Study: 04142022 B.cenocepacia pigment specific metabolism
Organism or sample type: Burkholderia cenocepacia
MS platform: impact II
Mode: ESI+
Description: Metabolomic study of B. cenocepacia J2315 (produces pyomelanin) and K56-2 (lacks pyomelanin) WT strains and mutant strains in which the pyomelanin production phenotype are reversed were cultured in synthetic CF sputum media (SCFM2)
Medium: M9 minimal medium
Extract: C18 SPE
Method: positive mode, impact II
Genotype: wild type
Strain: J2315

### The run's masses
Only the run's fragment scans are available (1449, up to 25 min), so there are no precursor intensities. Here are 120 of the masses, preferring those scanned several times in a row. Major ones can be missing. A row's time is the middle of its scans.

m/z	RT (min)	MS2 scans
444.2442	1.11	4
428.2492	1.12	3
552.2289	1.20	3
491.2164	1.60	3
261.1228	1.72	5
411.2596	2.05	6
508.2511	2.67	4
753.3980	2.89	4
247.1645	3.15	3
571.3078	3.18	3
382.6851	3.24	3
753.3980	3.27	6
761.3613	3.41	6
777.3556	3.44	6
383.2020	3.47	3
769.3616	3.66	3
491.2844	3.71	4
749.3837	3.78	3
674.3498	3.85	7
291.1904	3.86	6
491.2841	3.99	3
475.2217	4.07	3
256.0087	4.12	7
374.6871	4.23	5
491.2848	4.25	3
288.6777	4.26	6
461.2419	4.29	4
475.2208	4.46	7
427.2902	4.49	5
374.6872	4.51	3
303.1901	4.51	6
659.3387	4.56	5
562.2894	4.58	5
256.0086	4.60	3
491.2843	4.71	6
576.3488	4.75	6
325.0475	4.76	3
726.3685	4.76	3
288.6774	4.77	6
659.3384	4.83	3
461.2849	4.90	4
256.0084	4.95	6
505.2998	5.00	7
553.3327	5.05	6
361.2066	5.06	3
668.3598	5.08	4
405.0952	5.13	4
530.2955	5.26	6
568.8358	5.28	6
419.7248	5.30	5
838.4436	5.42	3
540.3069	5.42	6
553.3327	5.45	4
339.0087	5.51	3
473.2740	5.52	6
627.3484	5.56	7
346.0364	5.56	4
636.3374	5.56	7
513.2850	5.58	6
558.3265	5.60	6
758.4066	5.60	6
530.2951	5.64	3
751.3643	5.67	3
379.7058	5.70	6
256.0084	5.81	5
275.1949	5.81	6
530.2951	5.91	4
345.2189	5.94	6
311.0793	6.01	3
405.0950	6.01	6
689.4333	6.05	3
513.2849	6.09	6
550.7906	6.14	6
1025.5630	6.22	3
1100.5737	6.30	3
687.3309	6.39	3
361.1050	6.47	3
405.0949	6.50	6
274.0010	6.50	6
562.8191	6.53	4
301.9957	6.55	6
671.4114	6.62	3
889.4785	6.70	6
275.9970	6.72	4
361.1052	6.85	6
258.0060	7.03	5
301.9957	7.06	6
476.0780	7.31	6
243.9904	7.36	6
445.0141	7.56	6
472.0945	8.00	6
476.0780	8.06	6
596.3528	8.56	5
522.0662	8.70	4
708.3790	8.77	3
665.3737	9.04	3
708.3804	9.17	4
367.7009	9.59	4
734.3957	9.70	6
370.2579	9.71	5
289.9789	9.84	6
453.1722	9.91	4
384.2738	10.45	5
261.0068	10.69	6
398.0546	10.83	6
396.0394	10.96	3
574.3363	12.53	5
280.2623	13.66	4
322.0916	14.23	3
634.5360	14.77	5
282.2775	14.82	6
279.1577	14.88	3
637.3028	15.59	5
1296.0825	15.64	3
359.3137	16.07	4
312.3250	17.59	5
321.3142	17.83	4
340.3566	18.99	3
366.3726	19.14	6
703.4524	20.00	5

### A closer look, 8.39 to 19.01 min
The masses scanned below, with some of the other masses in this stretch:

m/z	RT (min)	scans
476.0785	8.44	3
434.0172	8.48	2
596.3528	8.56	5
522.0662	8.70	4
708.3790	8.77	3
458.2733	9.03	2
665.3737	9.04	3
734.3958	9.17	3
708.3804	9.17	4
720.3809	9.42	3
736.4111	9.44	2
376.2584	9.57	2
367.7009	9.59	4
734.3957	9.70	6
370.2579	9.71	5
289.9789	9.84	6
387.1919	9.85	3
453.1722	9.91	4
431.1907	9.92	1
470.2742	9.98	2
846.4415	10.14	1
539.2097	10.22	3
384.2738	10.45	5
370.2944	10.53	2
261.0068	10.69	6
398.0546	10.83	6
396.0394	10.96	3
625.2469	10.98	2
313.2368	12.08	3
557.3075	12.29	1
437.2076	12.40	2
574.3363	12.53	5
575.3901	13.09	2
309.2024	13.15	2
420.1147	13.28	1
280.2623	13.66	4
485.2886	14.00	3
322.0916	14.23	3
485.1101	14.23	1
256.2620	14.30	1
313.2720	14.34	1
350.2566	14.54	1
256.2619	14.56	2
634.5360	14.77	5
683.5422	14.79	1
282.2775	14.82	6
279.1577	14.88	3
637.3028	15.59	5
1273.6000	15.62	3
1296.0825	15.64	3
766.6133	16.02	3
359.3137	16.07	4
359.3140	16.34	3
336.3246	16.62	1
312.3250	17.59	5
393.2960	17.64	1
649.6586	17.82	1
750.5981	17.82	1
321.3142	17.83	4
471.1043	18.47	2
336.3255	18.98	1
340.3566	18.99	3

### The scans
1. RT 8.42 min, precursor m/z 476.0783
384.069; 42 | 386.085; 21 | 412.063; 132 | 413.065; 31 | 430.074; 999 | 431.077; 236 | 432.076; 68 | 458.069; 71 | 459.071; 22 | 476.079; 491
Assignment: Mass differences fit CH2O2 to 430.074, CH2O2 + H2O to 412.063. Tentative formulas, best first: C16H18N3O14+ 0.09. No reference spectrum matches.

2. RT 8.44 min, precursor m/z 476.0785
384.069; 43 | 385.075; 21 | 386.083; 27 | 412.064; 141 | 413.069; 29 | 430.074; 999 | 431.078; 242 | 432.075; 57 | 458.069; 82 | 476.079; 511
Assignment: Mass differences fit CH2O2 to 430.074, CH2O2 + H2O to 412.064. Tentative formulas, best first: C16H18N3O14+ 0.09. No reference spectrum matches.

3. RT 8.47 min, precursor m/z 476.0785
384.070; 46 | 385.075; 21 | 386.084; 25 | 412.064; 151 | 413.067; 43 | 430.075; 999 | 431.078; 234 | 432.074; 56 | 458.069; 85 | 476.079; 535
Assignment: Mass differences fit CH2O2 to 430.075, CH2O2 + H2O to 412.064. No formula scored well. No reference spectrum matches.

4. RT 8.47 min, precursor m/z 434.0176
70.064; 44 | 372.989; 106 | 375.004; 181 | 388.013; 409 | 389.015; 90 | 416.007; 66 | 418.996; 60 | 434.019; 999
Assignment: Mass differences fit H2O to 416.007, CH2O2 to 388.013. Low-mass fragments fit 70.064 C4H8N+. No formula scored well. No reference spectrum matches.

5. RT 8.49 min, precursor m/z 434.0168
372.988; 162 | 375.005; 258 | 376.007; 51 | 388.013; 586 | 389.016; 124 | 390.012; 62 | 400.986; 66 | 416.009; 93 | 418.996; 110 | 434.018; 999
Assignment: Mass differences fit H2O to 416.009, CH2O2 to 388.013. No formula scored well. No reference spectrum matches.

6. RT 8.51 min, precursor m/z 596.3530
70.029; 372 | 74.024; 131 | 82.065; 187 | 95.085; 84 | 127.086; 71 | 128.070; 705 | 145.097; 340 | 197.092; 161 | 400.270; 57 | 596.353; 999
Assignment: Low-mass fragments fit 95.085 C7H11+, 82.065 C5H8N+, 74.024 C2H4NO2+, 70.029 C3H4NO+. No formula scored well. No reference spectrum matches.

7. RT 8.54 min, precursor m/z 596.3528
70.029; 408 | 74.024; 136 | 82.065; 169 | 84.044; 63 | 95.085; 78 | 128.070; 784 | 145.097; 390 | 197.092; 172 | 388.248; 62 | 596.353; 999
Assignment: Low-mass fragments fit 95.085 C7H11+, 84.044 C4H6NO+, 82.065 C5H8N+, 74.024 C2H4NO2+, 70.029 C3H4NO+. No formula scored well. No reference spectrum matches.

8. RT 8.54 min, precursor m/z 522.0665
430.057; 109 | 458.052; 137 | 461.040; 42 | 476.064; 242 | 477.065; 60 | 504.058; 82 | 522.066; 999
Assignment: Mass differences fit H2O to 504.058, CH2O2 to 476.064, CH2O2 + H2O to 458.052. No formula scored well. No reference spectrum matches.

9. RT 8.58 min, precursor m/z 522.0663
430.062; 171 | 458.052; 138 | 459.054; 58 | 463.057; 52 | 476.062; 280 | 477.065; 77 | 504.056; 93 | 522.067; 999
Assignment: Mass differences fit H2O to 504.056, CH2O2 to 476.062, CH2O2 + H2O to 458.052. No formula scored well. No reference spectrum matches.

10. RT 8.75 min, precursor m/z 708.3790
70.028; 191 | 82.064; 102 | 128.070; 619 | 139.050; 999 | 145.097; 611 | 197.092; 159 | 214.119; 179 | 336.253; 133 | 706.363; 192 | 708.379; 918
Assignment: Low-mass fragments fit 82.064 C5H8N+, 70.028 C3H4NO+. No formula scored well. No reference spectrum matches.

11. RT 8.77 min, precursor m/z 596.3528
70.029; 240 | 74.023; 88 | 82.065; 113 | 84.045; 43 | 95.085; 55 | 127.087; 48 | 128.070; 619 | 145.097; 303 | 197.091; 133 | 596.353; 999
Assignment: Low-mass fragments fit 145.097 C6H13N2O2+, 127.087 C6H11N2O+, 95.085 C7H11+, 84.045 C4H6NO+, 82.065 C5H8N+, 74.023 C2H4NO2+, 70.029 C3H4NO+. No formula scored well. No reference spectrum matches.

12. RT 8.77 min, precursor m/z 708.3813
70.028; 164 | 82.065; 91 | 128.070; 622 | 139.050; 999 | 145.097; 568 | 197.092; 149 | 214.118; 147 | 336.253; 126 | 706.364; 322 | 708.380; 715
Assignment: Low-mass fragments fit 82.065 C5H8N+, 70.028 C3H4NO+. No formula scored well. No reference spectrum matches.

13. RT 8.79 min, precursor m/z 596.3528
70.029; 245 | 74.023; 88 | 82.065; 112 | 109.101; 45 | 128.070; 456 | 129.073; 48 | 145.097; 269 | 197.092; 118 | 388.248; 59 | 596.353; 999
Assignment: Low-mass fragments fit 109.101 C8H13+, 82.065 C5H8N+, 74.023 C2H4NO2+, 70.029 C3H4NO+. No formula scored well. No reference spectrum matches.

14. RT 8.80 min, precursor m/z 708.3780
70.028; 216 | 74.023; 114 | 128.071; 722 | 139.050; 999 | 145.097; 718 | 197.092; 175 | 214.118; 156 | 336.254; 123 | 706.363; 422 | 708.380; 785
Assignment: Low-mass fragments fit 74.023 C2H4NO2+, 70.028 C3H4NO+. No formula scored well. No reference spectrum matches.

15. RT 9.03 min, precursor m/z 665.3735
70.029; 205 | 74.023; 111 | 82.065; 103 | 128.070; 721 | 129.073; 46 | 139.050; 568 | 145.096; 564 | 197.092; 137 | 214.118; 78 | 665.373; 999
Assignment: Low-mass fragments fit 145.096 C6H13N2O2+, 82.065 C5H8N+, 74.023 C2H4NO2+, 70.029 C3H4NO+. No formula scored well. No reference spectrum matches.

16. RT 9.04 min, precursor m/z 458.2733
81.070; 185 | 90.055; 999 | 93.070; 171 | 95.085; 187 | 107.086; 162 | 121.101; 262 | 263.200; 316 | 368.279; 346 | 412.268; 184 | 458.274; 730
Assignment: Likely formula C23H39NO8 ([M+H]+, ion C23H40NO8+).
Peak formulas, by exact mass: m/z 81.070 C6H9+; m/z 90.055 C3H8NO2+; m/z 93.070 C7H9+; m/z 95.085 C7H11+; m/z 107.086 C8H11+; m/z 121.101 C9H13+; m/z 263.200 C17H27O2+; m/z 368.279 C21H38NO4+ (loss of C2H2O4); m/z 412.268 C22H38NO6+ (loss of CH2O2); m/z 458.274 C23H40NO8+ precursor

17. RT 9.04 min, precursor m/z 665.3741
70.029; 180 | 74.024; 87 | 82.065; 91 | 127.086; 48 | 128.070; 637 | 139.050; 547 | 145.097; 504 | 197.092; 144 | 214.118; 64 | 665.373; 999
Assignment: Low-mass fragments fit 82.065 C5H8N+, 74.024 C2H4NO2+, 70.029 C3H4NO+. No formula scored well. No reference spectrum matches.

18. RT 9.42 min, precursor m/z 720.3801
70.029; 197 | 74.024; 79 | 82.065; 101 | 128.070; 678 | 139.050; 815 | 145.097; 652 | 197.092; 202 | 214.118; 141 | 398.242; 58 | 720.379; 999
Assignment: Low-mass fragments fit 145.097 C6H13N2O2+, 82.065 C5H8N+, 74.024 C2H4NO2+, 70.029 C3H4NO+. No formula scored well. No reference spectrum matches.

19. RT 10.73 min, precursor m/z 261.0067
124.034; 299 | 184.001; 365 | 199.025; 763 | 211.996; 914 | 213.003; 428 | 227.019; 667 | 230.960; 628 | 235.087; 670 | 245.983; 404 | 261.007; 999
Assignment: Tentatively CSC1=C(C)C(=O)C(SC)=C(SC)C1=O (C10H12O2S3, [M+H]+).
Peak formulas, by exact mass: m/z 124.034 C7H8S+•; m/z 184.001 C8H8OS2+•; m/z 199.025 C9H11OS2+ (loss of CH2OS); m/z 211.996 C9H8O2S2+•; m/z 213.003 C9H9O2S2+ (loss of CH4S); m/z 227.019 C10H11O2S2+ (loss of H2S); m/z 230.960 C8H7O2S3+ (loss of C2H6); m/z 245.983 C9H10O2S3+•; m/z 261.007 C10H13O2S3+ precursor
Possible structures for C10H12O2S3 [M+H]+ (probability): CSC1=C(C)C(=O)C(SC)=C(SC)C1=O 0.57; CSC1=C(C)C(SC)=C(SC)C(=O)C1=O (in silico) 0.04; none of these 0.39

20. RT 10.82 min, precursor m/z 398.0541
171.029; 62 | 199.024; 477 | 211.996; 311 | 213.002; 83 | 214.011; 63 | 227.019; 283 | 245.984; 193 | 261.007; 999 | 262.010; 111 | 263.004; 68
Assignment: Tentative formulas, best first: C16H16NO9S+ 0.34. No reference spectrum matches.

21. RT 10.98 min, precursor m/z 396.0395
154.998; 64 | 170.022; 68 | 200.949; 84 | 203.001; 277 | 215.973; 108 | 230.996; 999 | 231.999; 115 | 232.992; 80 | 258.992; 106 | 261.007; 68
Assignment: Tentative formulas, best first: C13H18NO9S2+ 0.46. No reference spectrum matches.

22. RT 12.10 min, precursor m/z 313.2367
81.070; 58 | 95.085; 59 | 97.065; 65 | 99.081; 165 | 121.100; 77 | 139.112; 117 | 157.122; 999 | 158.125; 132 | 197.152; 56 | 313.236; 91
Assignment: Composition C18H33O4+; not identified further.
Peak formulas, by exact mass: m/z 81.070 C6H9+; m/z 95.085 C7H11+; m/z 97.065 C6H9O+; m/z 99.081 C6H11O+; m/z 121.100 C9H13+; m/z 139.112 C9H15O+; m/z 157.122 C9H17O2+; m/z 197.152 C12H21O2+; m/z 313.236 C18H33O4+ precursor

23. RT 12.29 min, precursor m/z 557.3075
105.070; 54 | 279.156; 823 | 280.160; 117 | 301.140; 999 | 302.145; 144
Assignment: Tentative composition C32H45O8+. Another ion of the same compound would help confirm this. Some main peaks are unassigned, so the spectrum may be mixed.

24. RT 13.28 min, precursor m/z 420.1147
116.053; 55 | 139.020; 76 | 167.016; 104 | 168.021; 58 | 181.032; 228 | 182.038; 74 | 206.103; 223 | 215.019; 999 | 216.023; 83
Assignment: No formula scored well. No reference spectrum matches.

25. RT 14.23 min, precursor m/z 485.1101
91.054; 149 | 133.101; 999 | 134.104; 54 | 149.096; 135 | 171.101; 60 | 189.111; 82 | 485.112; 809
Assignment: Low-mass fragments fit 133.101 C10H13+, 91.054 C7H7+. No formula scored well. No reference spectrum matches.

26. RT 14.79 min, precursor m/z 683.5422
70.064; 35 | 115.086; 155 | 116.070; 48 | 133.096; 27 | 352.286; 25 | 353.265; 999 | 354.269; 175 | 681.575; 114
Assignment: Composition C38H76NaO8+; not identified further.

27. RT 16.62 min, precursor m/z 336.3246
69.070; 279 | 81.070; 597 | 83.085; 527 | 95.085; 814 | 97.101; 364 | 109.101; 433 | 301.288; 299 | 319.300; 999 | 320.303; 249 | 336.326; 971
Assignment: Likely formula C22H41NO ([M+H]+, ion C22H42NO+).
Peak formulas, by exact mass: m/z 69.070 C5H9+; m/z 81.070 C6H9+; m/z 83.085 C6H11+; m/z 95.085 C7H11+; m/z 97.101 C7H13+; m/z 109.101 C8H13+; m/z 301.288 C22H37+ (loss of H2O + NH3); m/z 319.300 C22H39O+ (loss of NH3); m/z 336.326 C22H42NO+ precursor

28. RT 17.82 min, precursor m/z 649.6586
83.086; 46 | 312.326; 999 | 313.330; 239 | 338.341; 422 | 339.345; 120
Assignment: Tentative composition C42H85N2O2+.
Peak formulas, by exact mass: m/z 83.086 C6H11+; m/z 312.326 C20H42NO+; m/z 338.341 C22H44NO+

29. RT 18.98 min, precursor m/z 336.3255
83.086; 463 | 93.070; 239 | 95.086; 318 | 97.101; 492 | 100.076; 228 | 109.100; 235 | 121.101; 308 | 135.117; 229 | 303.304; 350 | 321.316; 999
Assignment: Composition C22H42NO+; not identified further.
Peak formulas, by exact mass: m/z 83.086 C6H11+; m/z 93.070 C7H9+; m/z 95.086 C7H11+; m/z 97.101 C7H13+; m/z 100.076 C5H10NO+; m/z 109.100 C8H13+; m/z 121.101 C9H13+; m/z 135.117 C10H15+

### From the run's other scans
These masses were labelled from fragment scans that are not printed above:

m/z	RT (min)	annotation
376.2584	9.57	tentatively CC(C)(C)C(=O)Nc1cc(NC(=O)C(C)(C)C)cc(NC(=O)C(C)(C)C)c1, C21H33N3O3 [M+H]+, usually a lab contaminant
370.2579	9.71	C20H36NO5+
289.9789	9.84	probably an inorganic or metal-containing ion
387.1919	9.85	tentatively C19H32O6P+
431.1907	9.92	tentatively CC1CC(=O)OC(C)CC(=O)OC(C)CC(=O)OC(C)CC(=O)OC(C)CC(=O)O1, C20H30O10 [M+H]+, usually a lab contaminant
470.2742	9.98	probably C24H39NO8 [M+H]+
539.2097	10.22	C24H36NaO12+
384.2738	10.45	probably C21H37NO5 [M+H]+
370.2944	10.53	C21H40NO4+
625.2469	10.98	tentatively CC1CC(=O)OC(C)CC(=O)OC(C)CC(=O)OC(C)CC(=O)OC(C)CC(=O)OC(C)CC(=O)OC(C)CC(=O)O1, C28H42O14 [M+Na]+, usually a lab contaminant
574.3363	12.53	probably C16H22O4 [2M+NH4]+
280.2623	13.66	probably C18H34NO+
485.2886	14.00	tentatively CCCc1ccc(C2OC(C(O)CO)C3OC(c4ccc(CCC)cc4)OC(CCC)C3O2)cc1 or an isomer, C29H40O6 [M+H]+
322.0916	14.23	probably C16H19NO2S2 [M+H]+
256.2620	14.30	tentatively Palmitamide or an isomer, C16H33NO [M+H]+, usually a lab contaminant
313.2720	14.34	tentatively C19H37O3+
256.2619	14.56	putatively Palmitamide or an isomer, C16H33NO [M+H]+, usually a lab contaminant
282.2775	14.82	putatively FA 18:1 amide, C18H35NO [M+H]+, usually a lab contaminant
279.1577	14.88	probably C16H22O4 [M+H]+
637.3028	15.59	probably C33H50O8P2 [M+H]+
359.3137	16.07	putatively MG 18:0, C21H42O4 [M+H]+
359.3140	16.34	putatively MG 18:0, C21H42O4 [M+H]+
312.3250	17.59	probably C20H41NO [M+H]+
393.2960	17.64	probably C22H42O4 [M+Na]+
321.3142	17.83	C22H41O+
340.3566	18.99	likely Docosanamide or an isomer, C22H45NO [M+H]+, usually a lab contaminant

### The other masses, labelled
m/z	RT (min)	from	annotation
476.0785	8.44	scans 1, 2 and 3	unknown
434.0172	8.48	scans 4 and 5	unknown
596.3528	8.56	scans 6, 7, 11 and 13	unknown
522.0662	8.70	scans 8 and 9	unknown
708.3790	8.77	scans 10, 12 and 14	unknown
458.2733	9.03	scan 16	probably C23H39NO8 [M+H]+
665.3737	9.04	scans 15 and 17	unknown
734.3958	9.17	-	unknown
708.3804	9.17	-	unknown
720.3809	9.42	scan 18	unknown
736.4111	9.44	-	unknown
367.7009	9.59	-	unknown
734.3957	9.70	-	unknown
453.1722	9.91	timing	probably [M+Na]+ of the molecule that gives 431.1907 (C20H30O10), usually a lab contaminant
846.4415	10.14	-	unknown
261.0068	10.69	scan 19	tentatively CSC1=C(C)C(=O)C(SC)=C(SC)C1=O, C10H12O2S3 [M+H]+
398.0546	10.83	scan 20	unknown
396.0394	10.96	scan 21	unknown
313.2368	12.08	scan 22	C18H33O4+
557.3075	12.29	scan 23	tentatively C32H45O8+ (the spectrum may be mixed)
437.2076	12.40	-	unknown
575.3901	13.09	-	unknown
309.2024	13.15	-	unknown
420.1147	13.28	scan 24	unknown
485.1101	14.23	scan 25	unknown
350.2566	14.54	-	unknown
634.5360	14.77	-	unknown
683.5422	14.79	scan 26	C38H76NaO8+
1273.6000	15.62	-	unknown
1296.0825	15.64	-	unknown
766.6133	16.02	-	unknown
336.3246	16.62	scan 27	probably C22H41NO [M+H]+
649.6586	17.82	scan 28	tentatively C42H85N2O2+
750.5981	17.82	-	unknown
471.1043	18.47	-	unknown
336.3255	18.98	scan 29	C22H42NO+

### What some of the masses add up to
- At 9.92 min, 2 masses probably come from one molecule, tentatively CC1CC(=O)OC(C)CC(=O)OC(C)CC(=O)OC(C)CC(=O)OC(C)CC(=O)O1 (C20H30O10), usually a lab contaminant: 431.1907 [M+H]+ and 453.1722 [M+Na]+.